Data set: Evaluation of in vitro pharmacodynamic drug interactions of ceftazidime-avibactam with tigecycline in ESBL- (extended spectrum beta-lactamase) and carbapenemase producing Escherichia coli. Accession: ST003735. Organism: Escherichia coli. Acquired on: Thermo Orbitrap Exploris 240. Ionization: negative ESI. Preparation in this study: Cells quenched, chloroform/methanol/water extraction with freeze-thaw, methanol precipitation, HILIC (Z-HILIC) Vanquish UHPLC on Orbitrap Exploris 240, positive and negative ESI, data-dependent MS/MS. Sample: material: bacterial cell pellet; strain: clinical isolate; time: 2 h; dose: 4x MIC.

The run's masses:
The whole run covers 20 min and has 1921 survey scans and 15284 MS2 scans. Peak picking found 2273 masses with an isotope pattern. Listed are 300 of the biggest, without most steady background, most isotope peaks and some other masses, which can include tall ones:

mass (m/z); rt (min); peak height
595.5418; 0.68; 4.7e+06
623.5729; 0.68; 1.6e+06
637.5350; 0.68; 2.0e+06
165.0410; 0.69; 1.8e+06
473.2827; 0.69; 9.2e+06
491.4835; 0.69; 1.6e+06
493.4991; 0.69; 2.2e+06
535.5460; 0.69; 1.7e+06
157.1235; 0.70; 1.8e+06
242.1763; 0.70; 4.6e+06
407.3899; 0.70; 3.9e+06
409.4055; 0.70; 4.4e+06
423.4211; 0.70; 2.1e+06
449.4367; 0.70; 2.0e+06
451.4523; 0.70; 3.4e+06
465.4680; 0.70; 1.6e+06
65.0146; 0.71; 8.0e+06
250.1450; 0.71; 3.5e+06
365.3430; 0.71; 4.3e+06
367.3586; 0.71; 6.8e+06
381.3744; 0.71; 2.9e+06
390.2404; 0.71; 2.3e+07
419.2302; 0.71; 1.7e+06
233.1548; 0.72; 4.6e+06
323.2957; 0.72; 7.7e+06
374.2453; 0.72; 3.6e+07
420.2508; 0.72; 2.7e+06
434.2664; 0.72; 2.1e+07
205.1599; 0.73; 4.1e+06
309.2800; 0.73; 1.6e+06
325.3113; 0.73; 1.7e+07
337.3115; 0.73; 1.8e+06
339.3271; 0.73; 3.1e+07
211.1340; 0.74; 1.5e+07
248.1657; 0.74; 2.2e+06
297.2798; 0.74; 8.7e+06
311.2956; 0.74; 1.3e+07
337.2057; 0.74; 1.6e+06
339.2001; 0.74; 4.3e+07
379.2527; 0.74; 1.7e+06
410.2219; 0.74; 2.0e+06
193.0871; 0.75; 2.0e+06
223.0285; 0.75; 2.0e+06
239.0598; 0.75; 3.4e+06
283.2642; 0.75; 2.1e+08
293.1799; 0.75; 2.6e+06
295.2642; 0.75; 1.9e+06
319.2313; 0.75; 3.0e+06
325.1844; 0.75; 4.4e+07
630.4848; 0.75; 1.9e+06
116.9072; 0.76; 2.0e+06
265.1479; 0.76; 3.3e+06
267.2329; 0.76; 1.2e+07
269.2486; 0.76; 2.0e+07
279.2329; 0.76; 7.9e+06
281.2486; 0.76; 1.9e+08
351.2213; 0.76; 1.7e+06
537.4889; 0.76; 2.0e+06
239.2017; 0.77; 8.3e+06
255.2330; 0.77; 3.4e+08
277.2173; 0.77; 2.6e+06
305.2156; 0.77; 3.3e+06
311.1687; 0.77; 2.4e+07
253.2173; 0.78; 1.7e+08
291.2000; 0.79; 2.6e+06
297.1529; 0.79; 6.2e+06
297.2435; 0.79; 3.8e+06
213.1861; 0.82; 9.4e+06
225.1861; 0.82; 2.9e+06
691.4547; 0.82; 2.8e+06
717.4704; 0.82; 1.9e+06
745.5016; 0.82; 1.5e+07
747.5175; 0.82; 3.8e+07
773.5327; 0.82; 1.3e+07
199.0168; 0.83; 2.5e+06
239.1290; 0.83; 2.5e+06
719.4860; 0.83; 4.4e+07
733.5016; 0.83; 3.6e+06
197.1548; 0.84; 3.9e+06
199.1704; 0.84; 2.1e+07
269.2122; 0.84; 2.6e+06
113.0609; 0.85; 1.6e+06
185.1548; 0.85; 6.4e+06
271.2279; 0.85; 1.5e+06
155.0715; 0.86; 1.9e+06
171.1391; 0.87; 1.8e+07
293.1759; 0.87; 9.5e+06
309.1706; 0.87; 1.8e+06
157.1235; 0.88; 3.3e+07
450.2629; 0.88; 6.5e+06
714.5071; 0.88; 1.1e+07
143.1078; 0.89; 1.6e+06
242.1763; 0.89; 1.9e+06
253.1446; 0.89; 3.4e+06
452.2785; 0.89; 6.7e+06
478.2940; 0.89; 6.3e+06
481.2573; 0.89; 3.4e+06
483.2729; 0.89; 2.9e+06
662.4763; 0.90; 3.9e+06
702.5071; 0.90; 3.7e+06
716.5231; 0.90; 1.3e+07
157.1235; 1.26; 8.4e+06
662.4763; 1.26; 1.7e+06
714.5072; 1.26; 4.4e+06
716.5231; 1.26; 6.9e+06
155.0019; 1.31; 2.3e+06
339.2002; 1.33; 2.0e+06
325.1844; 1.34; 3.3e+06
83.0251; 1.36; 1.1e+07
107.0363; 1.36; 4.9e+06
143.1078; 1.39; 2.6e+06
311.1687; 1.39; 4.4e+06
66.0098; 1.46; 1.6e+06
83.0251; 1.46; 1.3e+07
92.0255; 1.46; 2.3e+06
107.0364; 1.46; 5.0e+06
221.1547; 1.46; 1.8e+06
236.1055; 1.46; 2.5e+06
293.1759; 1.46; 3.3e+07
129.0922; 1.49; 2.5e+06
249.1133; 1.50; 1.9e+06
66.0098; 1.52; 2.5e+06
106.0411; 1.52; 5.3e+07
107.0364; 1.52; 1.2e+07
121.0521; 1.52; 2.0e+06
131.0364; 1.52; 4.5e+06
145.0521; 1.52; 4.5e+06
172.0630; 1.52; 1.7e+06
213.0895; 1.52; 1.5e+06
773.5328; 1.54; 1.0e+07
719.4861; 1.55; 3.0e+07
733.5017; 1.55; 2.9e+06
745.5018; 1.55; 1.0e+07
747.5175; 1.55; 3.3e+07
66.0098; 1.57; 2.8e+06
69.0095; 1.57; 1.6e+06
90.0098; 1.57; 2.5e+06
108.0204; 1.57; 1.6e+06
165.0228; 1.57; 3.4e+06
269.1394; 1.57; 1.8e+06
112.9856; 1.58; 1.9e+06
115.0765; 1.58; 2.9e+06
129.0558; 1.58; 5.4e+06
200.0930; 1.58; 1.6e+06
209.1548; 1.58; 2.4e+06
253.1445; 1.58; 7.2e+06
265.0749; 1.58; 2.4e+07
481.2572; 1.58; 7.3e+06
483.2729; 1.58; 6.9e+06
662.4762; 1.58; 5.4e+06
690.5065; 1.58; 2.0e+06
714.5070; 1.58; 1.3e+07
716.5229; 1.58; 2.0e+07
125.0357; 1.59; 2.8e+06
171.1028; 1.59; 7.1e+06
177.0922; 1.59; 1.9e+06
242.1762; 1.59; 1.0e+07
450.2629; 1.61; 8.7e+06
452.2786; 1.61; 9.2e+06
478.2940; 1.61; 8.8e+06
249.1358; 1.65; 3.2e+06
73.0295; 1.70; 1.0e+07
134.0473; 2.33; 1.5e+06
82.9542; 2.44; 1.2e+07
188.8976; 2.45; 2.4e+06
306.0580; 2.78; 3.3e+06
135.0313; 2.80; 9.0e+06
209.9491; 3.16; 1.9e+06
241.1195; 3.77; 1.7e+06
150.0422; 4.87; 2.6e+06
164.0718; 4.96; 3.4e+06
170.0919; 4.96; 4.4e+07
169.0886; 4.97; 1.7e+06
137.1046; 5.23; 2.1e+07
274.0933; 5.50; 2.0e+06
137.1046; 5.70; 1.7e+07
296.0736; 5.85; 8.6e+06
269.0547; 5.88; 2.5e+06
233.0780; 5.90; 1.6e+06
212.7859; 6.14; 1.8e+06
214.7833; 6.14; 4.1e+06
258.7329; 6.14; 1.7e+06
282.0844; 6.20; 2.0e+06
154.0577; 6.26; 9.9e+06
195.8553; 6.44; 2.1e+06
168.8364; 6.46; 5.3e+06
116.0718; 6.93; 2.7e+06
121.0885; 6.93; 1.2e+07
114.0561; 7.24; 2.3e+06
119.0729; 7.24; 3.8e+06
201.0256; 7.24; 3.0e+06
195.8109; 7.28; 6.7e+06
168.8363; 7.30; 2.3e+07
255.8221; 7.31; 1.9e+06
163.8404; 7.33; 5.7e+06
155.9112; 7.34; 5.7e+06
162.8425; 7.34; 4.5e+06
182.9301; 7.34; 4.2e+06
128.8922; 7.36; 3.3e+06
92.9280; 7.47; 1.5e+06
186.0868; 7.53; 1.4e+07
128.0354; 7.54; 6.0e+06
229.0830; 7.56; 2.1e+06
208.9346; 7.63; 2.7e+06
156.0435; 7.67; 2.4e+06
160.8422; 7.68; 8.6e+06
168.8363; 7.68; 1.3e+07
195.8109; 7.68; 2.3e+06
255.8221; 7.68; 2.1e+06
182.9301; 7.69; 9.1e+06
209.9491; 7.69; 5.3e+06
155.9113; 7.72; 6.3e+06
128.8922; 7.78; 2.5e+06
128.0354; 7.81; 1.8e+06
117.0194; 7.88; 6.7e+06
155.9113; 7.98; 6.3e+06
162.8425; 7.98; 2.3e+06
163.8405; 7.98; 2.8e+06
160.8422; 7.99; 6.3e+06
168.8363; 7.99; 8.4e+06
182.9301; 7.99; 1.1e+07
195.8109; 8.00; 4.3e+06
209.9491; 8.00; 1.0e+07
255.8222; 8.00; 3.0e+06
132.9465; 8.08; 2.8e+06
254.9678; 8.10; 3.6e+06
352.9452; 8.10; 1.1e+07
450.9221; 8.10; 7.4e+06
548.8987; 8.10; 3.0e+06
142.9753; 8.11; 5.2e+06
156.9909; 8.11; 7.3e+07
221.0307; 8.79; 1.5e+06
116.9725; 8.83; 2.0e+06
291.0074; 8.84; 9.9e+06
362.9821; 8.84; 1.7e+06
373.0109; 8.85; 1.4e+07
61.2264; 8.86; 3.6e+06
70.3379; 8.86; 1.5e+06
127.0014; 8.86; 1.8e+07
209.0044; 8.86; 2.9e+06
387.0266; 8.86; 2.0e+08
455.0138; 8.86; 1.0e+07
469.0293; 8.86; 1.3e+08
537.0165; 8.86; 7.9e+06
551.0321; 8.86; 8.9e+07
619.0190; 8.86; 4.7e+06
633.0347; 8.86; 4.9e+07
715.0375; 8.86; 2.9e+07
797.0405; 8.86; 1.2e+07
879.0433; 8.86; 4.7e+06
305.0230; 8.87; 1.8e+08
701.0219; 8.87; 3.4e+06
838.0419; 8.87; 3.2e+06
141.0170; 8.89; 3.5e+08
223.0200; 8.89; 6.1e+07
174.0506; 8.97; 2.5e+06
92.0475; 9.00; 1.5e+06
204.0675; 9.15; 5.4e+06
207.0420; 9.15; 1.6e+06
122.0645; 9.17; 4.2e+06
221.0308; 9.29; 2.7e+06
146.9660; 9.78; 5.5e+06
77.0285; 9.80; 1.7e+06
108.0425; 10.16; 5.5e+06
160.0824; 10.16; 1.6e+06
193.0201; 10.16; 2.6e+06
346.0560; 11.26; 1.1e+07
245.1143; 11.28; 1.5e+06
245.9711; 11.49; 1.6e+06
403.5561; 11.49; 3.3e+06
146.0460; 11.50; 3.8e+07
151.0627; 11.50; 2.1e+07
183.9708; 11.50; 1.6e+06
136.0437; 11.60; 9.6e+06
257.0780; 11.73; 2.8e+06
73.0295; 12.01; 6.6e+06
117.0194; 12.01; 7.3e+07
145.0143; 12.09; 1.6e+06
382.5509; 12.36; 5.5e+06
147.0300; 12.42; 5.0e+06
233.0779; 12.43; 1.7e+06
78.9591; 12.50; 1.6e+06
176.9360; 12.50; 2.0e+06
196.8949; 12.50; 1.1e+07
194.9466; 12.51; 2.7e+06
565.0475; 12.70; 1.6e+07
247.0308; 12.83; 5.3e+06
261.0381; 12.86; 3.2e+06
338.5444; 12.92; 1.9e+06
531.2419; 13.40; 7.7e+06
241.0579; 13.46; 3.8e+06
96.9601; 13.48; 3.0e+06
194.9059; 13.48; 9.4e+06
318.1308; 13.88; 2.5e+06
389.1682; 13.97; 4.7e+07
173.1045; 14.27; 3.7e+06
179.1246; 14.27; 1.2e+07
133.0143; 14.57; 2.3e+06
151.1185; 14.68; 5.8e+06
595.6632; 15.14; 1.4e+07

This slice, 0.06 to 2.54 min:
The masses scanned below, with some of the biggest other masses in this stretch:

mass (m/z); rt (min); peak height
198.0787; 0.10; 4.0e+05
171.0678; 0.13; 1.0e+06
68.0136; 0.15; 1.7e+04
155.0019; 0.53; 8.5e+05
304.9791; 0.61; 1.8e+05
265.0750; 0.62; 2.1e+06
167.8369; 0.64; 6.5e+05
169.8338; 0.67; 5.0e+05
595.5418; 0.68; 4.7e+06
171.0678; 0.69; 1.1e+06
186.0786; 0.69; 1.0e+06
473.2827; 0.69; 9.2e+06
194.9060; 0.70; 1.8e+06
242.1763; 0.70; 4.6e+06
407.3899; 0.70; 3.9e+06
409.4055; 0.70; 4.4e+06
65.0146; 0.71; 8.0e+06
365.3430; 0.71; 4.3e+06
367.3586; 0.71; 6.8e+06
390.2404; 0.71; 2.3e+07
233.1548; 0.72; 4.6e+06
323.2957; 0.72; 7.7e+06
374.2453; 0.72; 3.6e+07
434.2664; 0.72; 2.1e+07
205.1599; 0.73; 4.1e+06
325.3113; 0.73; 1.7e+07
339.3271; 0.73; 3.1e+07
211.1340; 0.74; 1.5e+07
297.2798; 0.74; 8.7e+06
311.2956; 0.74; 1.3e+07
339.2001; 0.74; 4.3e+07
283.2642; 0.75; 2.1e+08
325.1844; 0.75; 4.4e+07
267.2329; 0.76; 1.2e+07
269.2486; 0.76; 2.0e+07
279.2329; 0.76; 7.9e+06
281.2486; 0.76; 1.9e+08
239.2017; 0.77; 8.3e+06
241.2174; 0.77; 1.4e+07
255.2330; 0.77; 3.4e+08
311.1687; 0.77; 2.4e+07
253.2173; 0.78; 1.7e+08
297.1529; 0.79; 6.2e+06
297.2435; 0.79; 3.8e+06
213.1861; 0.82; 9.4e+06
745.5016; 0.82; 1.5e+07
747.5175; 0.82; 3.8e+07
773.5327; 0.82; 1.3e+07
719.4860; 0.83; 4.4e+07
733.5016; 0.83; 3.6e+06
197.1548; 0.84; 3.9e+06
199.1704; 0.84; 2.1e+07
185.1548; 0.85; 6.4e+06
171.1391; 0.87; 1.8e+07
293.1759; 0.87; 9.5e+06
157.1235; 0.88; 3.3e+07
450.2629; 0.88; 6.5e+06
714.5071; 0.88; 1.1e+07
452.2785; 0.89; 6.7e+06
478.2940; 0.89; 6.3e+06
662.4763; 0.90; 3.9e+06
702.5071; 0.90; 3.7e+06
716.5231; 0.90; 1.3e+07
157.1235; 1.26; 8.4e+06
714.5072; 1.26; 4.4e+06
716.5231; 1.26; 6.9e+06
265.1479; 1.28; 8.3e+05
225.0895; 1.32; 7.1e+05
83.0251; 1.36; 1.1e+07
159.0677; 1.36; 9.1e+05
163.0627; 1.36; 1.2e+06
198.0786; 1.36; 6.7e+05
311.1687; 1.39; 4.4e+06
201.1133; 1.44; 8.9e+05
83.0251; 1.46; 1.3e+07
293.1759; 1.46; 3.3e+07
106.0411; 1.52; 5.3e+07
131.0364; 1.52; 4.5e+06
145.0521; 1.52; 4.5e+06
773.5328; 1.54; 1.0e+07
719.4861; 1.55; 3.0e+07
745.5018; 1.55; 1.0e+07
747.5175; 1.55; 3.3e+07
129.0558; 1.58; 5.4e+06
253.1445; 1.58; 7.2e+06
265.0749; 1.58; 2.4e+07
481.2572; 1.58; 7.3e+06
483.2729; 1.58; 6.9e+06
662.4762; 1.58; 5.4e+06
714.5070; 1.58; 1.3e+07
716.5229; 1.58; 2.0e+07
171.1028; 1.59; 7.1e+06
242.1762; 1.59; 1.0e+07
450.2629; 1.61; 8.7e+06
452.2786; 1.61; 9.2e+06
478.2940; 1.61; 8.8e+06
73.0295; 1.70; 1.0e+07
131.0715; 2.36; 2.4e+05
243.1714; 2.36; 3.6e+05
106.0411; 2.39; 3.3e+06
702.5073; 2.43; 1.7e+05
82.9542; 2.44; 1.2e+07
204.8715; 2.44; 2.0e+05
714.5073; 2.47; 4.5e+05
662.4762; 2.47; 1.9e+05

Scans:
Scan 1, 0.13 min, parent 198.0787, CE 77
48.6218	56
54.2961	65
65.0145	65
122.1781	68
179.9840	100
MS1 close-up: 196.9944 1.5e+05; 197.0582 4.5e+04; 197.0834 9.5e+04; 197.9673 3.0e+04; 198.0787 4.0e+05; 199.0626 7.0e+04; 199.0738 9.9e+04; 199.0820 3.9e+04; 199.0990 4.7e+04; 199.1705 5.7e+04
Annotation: Composition C10H8N5-; not identified further. This scan alone may not settle the call. Some main peaks are unassigned, so the spectrum may be mixed.

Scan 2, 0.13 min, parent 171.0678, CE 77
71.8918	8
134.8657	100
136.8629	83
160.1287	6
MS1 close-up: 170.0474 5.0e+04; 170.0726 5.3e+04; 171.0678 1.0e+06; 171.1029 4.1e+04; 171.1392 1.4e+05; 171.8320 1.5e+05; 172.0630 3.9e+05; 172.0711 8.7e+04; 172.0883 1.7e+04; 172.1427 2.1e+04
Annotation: Composition C9H7N4-; not identified further. This scan alone may not settle the call. Some main peaks are unassigned, so the spectrum may be mixed.

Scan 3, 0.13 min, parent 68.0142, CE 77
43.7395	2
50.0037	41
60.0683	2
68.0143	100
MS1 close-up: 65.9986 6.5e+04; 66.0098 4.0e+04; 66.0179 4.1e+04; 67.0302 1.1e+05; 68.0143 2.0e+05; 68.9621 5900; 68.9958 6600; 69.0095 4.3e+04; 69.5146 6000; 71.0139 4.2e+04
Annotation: Ion C3H2NO-, likely [M-H]- of C3H3NO; structure open. This scan alone may not settle the call.
Peak formulas, by exact mass:
  50.0037 C3N- loss of H2O
  68.0143 C3H2NO- (precursor)

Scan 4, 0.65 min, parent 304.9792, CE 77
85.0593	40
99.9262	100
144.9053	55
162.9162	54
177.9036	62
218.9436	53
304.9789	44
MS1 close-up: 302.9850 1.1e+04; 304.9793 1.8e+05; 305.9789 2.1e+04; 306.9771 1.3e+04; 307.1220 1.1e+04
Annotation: Reads as inorganic or metal-containing ion.

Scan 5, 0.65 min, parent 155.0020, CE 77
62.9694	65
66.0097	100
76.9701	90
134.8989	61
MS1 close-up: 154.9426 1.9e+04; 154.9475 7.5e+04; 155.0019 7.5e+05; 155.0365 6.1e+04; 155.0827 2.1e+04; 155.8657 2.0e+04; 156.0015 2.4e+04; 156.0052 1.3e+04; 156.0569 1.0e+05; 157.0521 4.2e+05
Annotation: Ion formula probably C3H7O5S-.

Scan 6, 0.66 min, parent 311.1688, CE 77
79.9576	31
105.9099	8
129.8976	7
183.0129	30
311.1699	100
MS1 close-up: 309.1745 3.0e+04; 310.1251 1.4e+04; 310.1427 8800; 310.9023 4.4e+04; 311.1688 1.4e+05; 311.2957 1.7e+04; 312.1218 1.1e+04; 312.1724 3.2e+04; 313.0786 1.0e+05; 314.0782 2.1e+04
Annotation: Likely C11-LAS, CCCCCCC(CCCC)c1ccc(S(=O)(=O)O)cc1 or a close isomer (C17H28O3S, [M-H]-).
Peak formulas, by exact mass:
  183.0129 C8H7O3S- loss of C9H20
  311.1699 C17H27O3S- (precursor)
Ranked candidates for C17H28O3S [M-H]-:
  14% C11-LAS, CCCCCCC(CCCC)c1ccc(S(=O)(=O)O)cc1
  4% 4-undecan-3-ylbenzenesulfonic acid, CCCCCCCCC(CC)c1ccc(S(=O)(=O)O)cc1
  4% 4-undecylbenzenesulfonic acid, CCCCCCCCCCCc1ccc(S(=O)(=O)O)cc1
  78% not listed

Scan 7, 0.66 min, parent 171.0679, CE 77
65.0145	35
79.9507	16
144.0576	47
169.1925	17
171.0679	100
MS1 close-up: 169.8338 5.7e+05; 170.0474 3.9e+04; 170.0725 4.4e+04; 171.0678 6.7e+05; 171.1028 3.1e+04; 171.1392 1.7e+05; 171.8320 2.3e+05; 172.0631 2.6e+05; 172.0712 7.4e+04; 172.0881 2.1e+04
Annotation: Ion C9H7N4-, likely [M-H]- of C9H8N4; structure open. This scan alone may not settle the call.
Peak formulas, by exact mass:
  65.0145 C3HN2- loss of C6H6N2
  144.0576 C8H6N3- loss of HCN
  171.0679 C9H7N4- (precursor)

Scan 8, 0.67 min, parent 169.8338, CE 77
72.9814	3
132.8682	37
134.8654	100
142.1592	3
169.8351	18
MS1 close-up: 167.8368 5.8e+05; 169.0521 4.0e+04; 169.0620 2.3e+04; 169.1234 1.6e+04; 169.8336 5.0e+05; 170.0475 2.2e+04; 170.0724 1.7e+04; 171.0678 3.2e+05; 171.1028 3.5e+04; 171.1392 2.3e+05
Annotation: Reads as inorganic or metal-containing ion.

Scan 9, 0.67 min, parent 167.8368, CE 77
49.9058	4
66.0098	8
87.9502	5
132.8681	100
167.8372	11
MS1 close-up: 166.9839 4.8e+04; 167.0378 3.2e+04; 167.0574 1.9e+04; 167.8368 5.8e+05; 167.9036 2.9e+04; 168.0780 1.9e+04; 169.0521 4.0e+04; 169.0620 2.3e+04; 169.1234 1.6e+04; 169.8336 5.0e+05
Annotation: Reads as inorganic or metal-containing ion.

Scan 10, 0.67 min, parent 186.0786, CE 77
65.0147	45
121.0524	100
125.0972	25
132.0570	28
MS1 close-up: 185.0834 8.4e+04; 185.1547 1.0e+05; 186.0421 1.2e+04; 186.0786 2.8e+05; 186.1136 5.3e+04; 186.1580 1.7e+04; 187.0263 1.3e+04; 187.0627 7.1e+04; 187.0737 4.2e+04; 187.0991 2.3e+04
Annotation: Ion C9H8N5-, likely [M-H]- of C9H9N5; structure open. This scan alone may not settle the call.
Peak formulas, by exact mass:
  65.0147 C3HN2- loss of C6H7N3
  121.0524 C5H5N4- loss of C4H3N
  132.0570 C7H6N3- loss of C2H2N2

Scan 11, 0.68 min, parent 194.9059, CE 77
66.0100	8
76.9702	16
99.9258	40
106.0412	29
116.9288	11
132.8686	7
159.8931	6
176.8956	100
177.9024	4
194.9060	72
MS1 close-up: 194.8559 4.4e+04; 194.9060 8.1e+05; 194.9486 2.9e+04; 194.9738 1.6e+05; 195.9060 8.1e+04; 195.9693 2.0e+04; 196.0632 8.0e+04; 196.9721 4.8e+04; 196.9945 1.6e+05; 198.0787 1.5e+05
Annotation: Reads as inorganic or metal-containing ion.

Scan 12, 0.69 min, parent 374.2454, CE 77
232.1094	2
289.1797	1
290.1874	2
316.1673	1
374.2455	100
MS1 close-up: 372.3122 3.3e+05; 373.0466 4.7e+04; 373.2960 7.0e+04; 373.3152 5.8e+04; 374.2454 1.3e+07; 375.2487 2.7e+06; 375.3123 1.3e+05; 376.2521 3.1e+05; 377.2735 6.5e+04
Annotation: [M-H]- of C21H33N3O3; best candidate, uncertain: CC(C)(C)C(=O)Nc1cc(NC(=O)C(C)(C)C)cc(NC(=O)C(C)(C)C)c1. Likely class: Benzene and substituted derivatives.
Peak formulas, by exact mass:
  232.1094 C12H14N3O2- loss of C9H18O
  289.1797 C16H23N3O2-•
  290.1874 C16H24N3O2- loss of C5H8O
  316.1673 C17H22N3O3- loss of C4H10
  374.2455 C21H32N3O3- (precursor)
Ranked candidates for C21H33N3O3 [M-H]-:
  55% CC(C)(C)C(=O)Nc1cc(NC(=O)C(C)(C)C)cc(NC(=O)C(C)(C)C)c1
  45% not listed

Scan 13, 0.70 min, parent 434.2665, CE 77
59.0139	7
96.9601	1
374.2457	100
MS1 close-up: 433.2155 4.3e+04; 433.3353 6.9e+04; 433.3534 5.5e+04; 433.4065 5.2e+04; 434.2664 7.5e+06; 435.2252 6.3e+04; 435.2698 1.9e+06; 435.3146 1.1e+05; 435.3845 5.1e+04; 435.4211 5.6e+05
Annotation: Appears at about the same time as scan 12, and together they fit one molecule, C21H33N3O3, as [M-H]- there and [M+CH3COO]- here. That would make the ion C23H36N3O5-.
Peak formulas, by exact mass:
  59.0139 C2H3O2-
  374.2457 C21H32N3O3- loss of C2H4O2
Ranked candidates for C21H33N3O3 [M+CH3COO]-:
  49% CC(C)(C)C(=O)Nc1cc(NC(=O)C(C)(C)C)cc(NC(=O)C(C)(C)C)c1
  4% N-[3,5-bis(3-methylbutanoylamino)phenyl]-3-methylbutanamide, CC(C)CC(=O)Nc1cc(NC(=O)CC(C)C)cc(NC(=O)CC(C)C)c1
  47% not listed

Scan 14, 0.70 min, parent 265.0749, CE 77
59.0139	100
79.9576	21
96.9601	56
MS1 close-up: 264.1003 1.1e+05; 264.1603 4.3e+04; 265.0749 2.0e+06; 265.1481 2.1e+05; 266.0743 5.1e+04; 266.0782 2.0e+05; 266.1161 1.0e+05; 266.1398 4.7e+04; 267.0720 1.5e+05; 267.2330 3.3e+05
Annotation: Ion formula probably C10H17O6S-. This scan alone may not settle the call.
Peak formulas, by exact mass:
  59.0139 C2H3O2-
  96.9601 HO4S- loss of C10H16O2

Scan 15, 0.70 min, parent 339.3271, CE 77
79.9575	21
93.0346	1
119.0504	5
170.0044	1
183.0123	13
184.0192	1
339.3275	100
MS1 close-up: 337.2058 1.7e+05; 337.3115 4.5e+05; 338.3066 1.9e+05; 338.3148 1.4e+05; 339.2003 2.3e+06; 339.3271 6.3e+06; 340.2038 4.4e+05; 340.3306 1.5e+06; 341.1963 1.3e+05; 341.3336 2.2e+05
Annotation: Ion formula probably C22H43O2-. Possibly formed in the source.

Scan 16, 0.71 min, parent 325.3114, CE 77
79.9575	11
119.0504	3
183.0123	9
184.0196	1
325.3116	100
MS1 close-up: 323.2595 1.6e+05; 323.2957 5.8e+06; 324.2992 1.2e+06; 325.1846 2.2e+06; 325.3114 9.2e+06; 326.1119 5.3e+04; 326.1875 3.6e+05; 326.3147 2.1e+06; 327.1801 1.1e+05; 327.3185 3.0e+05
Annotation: Ion formula probably C21H41O2-.

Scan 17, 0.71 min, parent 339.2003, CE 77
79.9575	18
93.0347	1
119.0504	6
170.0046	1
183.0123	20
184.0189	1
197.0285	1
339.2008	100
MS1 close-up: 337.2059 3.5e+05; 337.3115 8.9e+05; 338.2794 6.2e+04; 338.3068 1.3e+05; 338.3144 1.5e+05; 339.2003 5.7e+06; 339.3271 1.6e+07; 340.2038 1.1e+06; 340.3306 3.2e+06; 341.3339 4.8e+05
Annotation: Reads as calcium adduct ion (CaC13H35N2O3S-). The spectrum may be mixed.

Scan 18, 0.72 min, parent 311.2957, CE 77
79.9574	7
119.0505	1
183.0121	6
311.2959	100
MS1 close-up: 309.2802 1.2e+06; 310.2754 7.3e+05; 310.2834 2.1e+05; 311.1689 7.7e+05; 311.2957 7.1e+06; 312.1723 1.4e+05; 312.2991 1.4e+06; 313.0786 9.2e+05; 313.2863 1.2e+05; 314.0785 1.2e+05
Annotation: Ion C20H39O2-, likely [M-H]- of C20H40O2; structure open.

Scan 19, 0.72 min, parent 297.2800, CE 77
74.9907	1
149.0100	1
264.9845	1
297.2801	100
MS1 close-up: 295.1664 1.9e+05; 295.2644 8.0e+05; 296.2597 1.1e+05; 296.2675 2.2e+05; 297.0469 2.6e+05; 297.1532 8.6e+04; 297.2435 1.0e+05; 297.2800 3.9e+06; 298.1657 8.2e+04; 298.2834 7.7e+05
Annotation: Composition C19H37O2-; not identified further.

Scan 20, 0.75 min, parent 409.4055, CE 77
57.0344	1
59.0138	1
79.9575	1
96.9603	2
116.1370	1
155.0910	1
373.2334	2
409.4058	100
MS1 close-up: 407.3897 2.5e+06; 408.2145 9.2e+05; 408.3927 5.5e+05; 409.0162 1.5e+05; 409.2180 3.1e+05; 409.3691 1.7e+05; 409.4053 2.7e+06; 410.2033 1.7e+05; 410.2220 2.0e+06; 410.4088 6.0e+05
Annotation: Formula: undetermined. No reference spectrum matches.

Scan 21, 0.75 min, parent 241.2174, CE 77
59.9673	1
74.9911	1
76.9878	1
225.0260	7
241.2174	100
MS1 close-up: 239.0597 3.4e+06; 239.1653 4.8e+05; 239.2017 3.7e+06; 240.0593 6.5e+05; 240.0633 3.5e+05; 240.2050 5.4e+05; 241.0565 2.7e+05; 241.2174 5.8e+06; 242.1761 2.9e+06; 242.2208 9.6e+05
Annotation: Ion formula probably C15H29O2-.

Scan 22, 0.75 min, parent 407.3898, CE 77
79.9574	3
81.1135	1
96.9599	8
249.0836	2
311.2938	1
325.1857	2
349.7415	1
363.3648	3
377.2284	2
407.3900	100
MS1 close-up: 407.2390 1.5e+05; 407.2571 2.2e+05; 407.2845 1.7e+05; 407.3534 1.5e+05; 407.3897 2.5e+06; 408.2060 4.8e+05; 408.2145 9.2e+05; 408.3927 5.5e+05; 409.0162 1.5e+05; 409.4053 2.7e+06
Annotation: Ion formula probably C27H51O2-.

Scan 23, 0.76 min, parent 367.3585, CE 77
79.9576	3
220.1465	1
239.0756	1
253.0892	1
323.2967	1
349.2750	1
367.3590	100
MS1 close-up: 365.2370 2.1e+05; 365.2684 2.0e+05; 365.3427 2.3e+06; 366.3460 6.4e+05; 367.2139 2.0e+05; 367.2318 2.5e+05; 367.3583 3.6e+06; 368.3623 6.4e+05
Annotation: Ion formula probably C24H47O2-.

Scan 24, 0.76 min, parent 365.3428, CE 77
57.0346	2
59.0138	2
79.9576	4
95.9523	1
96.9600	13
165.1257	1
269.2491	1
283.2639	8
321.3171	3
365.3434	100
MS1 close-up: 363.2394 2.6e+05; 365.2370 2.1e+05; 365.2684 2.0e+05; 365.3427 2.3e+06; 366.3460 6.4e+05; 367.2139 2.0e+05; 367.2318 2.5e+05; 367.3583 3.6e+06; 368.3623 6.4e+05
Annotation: Ion C24H45O2-, likely [M-H]- of C24H46O2; structure open.

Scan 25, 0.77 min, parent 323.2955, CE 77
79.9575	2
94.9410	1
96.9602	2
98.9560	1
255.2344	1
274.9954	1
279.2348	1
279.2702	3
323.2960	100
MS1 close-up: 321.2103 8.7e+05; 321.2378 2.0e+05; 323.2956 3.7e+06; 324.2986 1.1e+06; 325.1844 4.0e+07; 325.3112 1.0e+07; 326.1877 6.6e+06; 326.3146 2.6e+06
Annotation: Appears at about the same time as scan 23, whose fragments include this mass, so it may be a piece broken off in the ion source. From this scan alone: Ion C21H39O2-, likely [M-H]- of C21H40O2; structure open.

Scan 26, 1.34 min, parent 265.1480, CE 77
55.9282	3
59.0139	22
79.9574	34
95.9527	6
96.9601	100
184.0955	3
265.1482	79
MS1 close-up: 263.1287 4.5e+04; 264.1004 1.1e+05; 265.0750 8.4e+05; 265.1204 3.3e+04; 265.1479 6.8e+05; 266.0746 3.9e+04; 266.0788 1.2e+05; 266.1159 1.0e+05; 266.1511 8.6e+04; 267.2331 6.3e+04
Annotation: Dodecyl sulfate, CCCCCCCCCCCCOS(=O)(=O)O or a close isomer (C12H26O4S, [M-H]-). Likely class: Organic sulfuric acids and derivatives.
Peak formulas, by exact mass:
  59.0139 C2H3O2-
  96.9601 HO4S- loss of C12H24
  265.1482 C12H25O4S- (precursor)

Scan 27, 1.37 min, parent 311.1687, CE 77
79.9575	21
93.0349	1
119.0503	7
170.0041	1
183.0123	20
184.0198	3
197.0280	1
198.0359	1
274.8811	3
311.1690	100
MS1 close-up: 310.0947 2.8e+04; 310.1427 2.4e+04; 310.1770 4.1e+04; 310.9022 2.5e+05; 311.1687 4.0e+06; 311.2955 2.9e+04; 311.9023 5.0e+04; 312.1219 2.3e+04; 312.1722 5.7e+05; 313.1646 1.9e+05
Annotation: Ion C17H27O3S-, likely [M-H]- of C17H28O3S; structure open. Likely class: Benzene and substituted derivatives.
Peak formulas, by exact mass:
  93.0349 C6H5O-
  119.0503 C8H7O- loss of C9H20O2S
  183.0123 C8H7O3S- loss of C9H20
  184.0198 C8H8O3S-•
  197.0280 C9H9O3S- loss of C8H18
  311.1690 C17H27O3S- (precursor)
Ranked candidates for C17H28O3S [M-H]-:
  14% 4-undecan-3-ylbenzenesulfonic acid, CCCCCCCCC(CC)c1ccc(S(=O)(=O)O)cc1
  8% 4-undecan-2-ylbenzenesulfonic acid, CCCCCCCCCC(C)c1ccc(S(=O)(=O)O)cc1
  78% not listed

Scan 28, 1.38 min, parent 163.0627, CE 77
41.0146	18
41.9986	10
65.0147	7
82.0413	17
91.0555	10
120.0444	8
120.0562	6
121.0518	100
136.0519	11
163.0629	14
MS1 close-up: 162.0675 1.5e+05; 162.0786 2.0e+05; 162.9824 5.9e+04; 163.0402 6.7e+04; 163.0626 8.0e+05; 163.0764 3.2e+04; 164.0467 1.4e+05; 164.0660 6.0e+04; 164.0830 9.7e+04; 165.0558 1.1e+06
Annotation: Ion C7H7N4O-, likely [M-H]- of C7H8N4O; structure open.
Peak formulas, by exact mass:
  41.9986 CNO- loss of C6H7N3
  65.0147 C3HN2- loss of C4H6N2O
  82.0413 C3H4N3- loss of C4H3NO
  120.0562 C6H6N3- loss of HNCO
  121.0518 C5H5N4- loss of C2H2O
  136.0519 C6H6N3O- loss of HCN
  163.0629 C7H7N4O- (precursor)
Ranked candidates for C7H8N4O [M-H]-:
  13% 2,5-dimethyl-1H-[1,2,4]triazolo[1,5-a]pyrimidin-7-one, Cc1cc(=O)n2[nH]c(C)nc2n1
  3% 2-amino-5-methyl-6H-pyrazolo[1,5-a]pyrimidin-7-one, CC1=Nc2cc(N)nn2C(=O)C1
  84% not listed

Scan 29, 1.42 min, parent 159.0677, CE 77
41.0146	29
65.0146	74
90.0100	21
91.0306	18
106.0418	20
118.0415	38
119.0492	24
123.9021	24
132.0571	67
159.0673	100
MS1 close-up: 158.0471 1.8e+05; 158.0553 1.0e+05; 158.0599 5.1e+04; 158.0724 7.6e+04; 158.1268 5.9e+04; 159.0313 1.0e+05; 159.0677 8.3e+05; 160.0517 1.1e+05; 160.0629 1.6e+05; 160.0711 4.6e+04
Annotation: Composition C8H7N4-; not identified further.
Peak formulas, by exact mass:
  65.0146 C3HN2- loss of C5H6N2
  90.0100 C4N3- loss of C4H7N
  91.0306 C5H3N2- loss of C3H4N2
  106.0418 C5H4N3- loss of C3H3N
  118.0415 C6H4N3- loss of C2H3N
  119.0492 C6H5N3-•
  132.0571 C7H6N3- loss of HCN
  159.0673 C8H7N4- (precursor)

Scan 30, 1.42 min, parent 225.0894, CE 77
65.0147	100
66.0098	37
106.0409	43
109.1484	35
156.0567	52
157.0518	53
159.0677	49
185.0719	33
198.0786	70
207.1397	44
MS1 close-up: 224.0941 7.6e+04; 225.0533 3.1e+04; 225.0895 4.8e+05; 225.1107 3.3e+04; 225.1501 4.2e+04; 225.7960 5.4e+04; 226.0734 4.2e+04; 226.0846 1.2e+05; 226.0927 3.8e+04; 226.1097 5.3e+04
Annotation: Ion C11H9N6-, likely [M-H]- of C11H10N6; structure open.
Peak formulas, by exact mass:
  65.0147 C3HN2- loss of C8H8N4
  106.0409 C5H4N3- loss of C6H5N3
  156.0567 C9H6N3- loss of C2H3N3
  157.0518 C8H5N4- loss of C3H4N2
  159.0677 C8H7N4- loss of C3H2N2
  198.0786 C10H8N5- loss of HCN

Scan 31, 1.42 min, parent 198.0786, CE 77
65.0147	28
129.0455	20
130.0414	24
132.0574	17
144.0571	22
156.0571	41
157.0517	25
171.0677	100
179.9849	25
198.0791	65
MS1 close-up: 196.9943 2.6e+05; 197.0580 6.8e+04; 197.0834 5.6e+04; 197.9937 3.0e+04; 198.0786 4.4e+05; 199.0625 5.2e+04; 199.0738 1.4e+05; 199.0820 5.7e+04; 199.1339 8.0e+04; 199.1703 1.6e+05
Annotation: Ion formula probably C10H8N5-.
Peak formulas, by exact mass:
  65.0147 C3HN2- loss of C7H7N3
  129.0455 C8H5N2- loss of C2H3N3
  130.0414 C7H4N3- loss of C3H4N2
  132.0574 C7H6N3- loss of C3H2N2
  144.0571 C8H6N3- loss of C2H2N2
  156.0571 C9H6N3- loss of CH2N2
  157.0517 C8H5N4- loss of C2H3N
  171.0677 C9H7N4- loss of HCN
  198.0791 C10H8N5- (precursor)

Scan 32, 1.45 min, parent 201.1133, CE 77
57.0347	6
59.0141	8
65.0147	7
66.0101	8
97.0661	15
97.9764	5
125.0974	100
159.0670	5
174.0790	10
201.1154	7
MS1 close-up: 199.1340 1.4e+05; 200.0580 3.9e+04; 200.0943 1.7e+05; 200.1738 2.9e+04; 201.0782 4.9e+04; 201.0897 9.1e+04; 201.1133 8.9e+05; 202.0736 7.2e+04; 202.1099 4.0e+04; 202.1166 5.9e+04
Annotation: Composition C10H17O4-; not identified further.
Peak formulas, by exact mass:
  57.0347 C3H5O- loss of C7H12O3
  59.0141 C2H3O2- loss of C8H14O2
  97.0661 C6H9O- loss of C4H8O3
  125.0974 C8H13O- loss of C2H4O3
  159.0670 C7H11O4- loss of C3H6
  201.1154 C10H17O4- (precursor)

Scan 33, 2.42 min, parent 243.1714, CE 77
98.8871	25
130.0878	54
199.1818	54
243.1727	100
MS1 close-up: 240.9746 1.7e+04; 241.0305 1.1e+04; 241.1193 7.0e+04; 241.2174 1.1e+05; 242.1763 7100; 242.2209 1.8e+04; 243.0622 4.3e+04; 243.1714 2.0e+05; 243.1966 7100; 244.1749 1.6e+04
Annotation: Ion C12H23N2O3-, likely [M-H]- of C12H24N2O3; structure open. Likely class: Carboxylic acids and derivatives.
Peak formulas, by exact mass:
  130.0878 C6H12NO2- loss of C6H11NO
  199.1818 C11H23N2O- loss of CO2
  243.1727 C12H23N2O3- (precursor)
Ranked candidates for C12H24N2O3 [M-H]-:
  29% H-Leu-Ile-OH, CCC(C)C(NC(=O)C(N)CC(C)C)C(=O)O
  12% Leucylleucine, CC(C)CC(N)C(=O)NC(CC(C)C)C(=O)O
  4% H-Ile-Leu-OH, CCC(C)C(N)C(=O)NC(CC(C)C)C(=O)O
  3% CCCNC(C)C(=O)NC(C(=O)O)C(C)CC (in silico)
  52% not listed

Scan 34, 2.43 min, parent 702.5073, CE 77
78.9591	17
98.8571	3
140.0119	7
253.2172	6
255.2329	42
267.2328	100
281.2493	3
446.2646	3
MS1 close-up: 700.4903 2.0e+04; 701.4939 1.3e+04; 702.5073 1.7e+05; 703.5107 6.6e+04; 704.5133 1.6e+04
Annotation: [M-H]- of PE 16:0_17:1, C38H74NO8P (rule-based lipid annotation). Double-bond positions are not determined.
Peak formulas, by exact mass:
  78.9591 O3P-
  140.0119 C2H7NO4P-
  253.2172 C16H29O2-
  255.2329 C16H31O2-
  267.2328 C17H31O2-

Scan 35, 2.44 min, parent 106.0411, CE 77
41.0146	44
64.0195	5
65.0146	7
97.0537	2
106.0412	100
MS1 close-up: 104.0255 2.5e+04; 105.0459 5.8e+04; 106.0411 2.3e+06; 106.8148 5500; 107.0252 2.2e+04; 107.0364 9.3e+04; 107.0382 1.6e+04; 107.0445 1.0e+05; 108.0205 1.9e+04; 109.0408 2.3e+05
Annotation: Ion C5H4N3-, likely [M-H]- of C5H5N3; structure open.
Peak formulas, by exact mass:
  64.0195 C4H2N- loss of CH2N2
  65.0146 C3HN2- loss of C2H3N
  106.0412 C5H4N3- (precursor)
Ranked candidates for C5H5N3 [M-H]-:
  11% 5-ethynyl-1H-imidazol-2-amine, C#Cc1cnc(N)[nH]1
  4% CC(CC#N)=NC#N (in silico)
  85% not listed

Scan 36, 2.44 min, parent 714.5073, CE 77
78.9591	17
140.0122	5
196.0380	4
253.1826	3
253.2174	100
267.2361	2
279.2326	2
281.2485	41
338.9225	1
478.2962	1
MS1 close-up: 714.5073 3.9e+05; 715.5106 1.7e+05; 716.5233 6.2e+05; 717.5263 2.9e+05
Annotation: [M-H]- of PE 16:1_18:1, C39H74NO8P (rule-based lipid annotation). Double-bond positions are not determined.
Peak formulas, by exact mass:
  78.9591 O3P-
  140.0122 C2H7NO4P-
  253.2174 C16H29O2-
  281.2485 C18H33O2-

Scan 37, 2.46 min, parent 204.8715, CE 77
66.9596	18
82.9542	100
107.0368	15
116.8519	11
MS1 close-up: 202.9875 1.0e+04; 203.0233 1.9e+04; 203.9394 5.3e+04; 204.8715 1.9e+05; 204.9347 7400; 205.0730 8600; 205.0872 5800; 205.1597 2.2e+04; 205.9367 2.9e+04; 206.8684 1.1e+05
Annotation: Reads as inorganic or metal-containing ion.

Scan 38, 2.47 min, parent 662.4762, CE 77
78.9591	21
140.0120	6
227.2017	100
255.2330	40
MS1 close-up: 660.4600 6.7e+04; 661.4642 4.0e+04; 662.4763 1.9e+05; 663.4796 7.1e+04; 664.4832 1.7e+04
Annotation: Ion C35H69NO8P-, likely [M-H]- of C35H70NO8P; structure open. Likely class: Glycerophospholipids.
Peak formulas, by exact mass:
  78.9591 O3P-
  140.0120 C2H7NO4P-
  227.2017 C14H27O2-
  255.2330 C16H31O2-

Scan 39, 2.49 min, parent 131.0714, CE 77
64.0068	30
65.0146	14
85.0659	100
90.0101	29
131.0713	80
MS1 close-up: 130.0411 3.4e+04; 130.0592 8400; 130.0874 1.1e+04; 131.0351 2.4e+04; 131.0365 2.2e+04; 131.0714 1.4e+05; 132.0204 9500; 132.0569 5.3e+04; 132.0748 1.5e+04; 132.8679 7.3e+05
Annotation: Composition C6H11O3-; not identified further.
Peak formulas, by exact mass:
  85.0659 C5H9O- loss of CH2O2
  131.0713 C6H11O3- (precursor)

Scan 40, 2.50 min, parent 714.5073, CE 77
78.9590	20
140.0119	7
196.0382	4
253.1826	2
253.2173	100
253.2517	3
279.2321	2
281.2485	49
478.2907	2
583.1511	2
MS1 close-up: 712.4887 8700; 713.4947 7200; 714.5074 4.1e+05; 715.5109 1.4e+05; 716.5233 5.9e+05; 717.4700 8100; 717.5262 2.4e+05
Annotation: [M-H]- of PE 16:1_18:1, C39H74NO8P (rule-based lipid annotation).
Peak formulas, by exact mass:
  78.9590 O3P-
  140.0119 C2H7NO4P-
  253.2173 C16H29O2-
  281.2485 C18H33O2-

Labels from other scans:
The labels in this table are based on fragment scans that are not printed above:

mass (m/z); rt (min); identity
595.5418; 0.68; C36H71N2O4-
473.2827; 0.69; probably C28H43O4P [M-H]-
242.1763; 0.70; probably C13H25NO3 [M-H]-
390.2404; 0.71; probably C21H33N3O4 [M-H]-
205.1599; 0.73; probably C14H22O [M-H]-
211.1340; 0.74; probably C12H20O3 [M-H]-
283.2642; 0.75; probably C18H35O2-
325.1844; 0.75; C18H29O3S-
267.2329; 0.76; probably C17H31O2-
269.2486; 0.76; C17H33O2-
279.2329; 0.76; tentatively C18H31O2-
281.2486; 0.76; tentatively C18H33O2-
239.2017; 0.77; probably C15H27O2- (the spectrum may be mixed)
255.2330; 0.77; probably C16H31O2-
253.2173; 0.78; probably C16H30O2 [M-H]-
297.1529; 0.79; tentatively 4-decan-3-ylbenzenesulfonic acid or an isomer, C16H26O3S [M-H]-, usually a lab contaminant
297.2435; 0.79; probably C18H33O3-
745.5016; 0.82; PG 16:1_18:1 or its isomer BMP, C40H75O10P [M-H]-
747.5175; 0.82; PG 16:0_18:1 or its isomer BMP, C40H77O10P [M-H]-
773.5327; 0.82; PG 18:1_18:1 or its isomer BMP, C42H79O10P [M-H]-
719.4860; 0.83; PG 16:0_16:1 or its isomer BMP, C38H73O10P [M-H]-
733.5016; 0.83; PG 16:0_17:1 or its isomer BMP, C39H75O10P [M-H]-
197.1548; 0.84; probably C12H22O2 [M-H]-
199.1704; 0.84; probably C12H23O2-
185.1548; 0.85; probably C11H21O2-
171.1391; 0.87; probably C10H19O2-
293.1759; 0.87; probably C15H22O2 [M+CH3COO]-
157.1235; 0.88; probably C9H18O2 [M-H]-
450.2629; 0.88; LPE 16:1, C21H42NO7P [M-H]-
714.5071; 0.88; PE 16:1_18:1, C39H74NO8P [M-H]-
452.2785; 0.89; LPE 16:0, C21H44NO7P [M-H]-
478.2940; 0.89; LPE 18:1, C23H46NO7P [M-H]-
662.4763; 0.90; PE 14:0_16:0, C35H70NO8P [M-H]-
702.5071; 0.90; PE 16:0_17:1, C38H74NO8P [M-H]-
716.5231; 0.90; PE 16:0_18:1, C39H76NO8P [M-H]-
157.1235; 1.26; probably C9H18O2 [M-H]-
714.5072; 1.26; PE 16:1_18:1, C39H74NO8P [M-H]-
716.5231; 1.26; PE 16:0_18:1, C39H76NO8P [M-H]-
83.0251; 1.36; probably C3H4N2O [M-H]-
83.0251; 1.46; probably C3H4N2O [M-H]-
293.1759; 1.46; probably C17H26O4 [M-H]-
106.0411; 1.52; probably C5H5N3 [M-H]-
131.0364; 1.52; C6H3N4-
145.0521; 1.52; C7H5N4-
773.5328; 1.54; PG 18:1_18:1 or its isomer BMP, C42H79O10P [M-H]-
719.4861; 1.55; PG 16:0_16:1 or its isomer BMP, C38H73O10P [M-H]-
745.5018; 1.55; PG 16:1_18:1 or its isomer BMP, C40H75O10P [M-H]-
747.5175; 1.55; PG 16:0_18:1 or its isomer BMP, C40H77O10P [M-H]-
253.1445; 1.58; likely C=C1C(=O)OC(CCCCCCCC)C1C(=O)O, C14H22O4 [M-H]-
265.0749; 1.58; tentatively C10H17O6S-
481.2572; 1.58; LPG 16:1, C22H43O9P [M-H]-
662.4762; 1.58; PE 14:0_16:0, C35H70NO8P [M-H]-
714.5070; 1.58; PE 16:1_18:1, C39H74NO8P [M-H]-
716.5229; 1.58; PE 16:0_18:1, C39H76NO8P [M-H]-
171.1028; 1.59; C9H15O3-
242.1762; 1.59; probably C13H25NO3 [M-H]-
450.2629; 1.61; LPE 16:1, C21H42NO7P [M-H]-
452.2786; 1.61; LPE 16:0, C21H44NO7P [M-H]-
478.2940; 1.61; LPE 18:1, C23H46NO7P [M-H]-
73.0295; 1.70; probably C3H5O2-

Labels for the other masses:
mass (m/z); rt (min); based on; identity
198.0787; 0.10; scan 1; probably C10H8N5- (the spectrum may be mixed)
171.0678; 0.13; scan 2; probably C9H7N4- (the spectrum may be mixed)
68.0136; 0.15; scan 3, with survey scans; probably an isotope peak of 66.0098, and not the ion that its scan alone suggests
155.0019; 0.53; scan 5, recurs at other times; tentatively C3H7O5S- (perhaps background, or a peak's tail)
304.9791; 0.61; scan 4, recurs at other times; probably an inorganic or metal-containing ion (perhaps background, or a peak's tail)
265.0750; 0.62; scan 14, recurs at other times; tentatively C10H17O6S- (perhaps background, or a peak's tail)
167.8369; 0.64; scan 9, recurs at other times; probably an inorganic or metal-containing ion (perhaps background, or a peak's tail)
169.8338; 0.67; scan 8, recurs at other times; probably an inorganic or metal-containing ion (perhaps background, or a peak's tail)
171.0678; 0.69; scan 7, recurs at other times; probably C9H8N4 [M-H]- (perhaps background, or a peak's tail)
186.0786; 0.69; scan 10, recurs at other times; probably C9H9N5 [M-H]- (perhaps background, or a peak's tail)
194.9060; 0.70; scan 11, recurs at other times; probably an inorganic or metal-containing ion (perhaps background, or a peak's tail)
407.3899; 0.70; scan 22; tentatively C27H51O2-
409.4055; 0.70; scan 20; unlabelled
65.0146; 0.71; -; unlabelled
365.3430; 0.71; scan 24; probably C24H46O2 [M-H]-
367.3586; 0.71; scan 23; tentatively C24H47O2-
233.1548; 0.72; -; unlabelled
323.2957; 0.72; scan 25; probably C21H40O2 [M-H]-
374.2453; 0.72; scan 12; tentatively CC(C)(C)C(=O)Nc1cc(NC(=O)C(C)(C)C)cc(NC(=O)C(C)(C)C)c1, C21H33N3O3 [M-H]-, usually a lab contaminant
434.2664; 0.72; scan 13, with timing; probably [M+CH3COO]- of the molecule that gives 374.2453 (C21H33N3O3), usually a lab contaminant
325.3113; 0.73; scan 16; tentatively C21H41O2-
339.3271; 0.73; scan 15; tentatively C22H43O2-
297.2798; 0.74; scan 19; probably C19H37O2-
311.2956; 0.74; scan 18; probably C20H40O2 [M-H]-
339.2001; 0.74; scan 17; probably a calcium adduct ion
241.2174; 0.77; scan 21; tentatively C15H29O2-
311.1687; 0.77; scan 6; likely C11-LAS or an isomer, C17H28O3S [M-H]-, usually a lab contaminant
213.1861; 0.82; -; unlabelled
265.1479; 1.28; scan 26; Dodecyl sulfate or an isomer, C12H26O4S [M-H]-, usually a lab contaminant
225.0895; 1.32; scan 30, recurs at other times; probably C11H10N6 [M-H]- (perhaps background, or a peak's tail)
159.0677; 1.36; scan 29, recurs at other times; C8H7N4- (perhaps background, or a peak's tail)
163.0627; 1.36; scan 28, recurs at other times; probably C7H8N4O [M-H]- (perhaps background, or a peak's tail)
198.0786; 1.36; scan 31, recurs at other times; tentatively C10H8N5- (perhaps background, or a peak's tail)
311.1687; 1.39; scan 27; probably C17H28O3S [M-H]-
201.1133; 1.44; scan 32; C10H17O4-
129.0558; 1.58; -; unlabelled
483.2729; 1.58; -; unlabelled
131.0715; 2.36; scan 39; C6H11O3-
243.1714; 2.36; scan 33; probably C12H24N2O3 [M-H]-
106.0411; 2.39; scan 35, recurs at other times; probably C5H5N3 [M-H]- (perhaps background, or a peak's tail)
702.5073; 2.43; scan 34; PE 16:0_17:1, C38H74NO8P [M-H]-
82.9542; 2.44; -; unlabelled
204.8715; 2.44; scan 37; probably an inorganic or metal-containing ion
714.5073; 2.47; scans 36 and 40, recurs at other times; PE 16:1_18:1, C39H74NO8P [M-H]- (perhaps background, or a peak's tail)
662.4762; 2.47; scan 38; probably C35H70NO8P [M-H]-

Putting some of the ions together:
- At 0.72 min, 2 masses probably come from one molecule, tentatively CC(C)(C)C(=O)Nc1cc(NC(=O)C(C)(C)C)cc(NC(=O)C(C)(C)C)c1 (C21H33N3O3), usually a lab contaminant: 374.2453 [M-H]- and 434.2664 [M+CH3COO]-.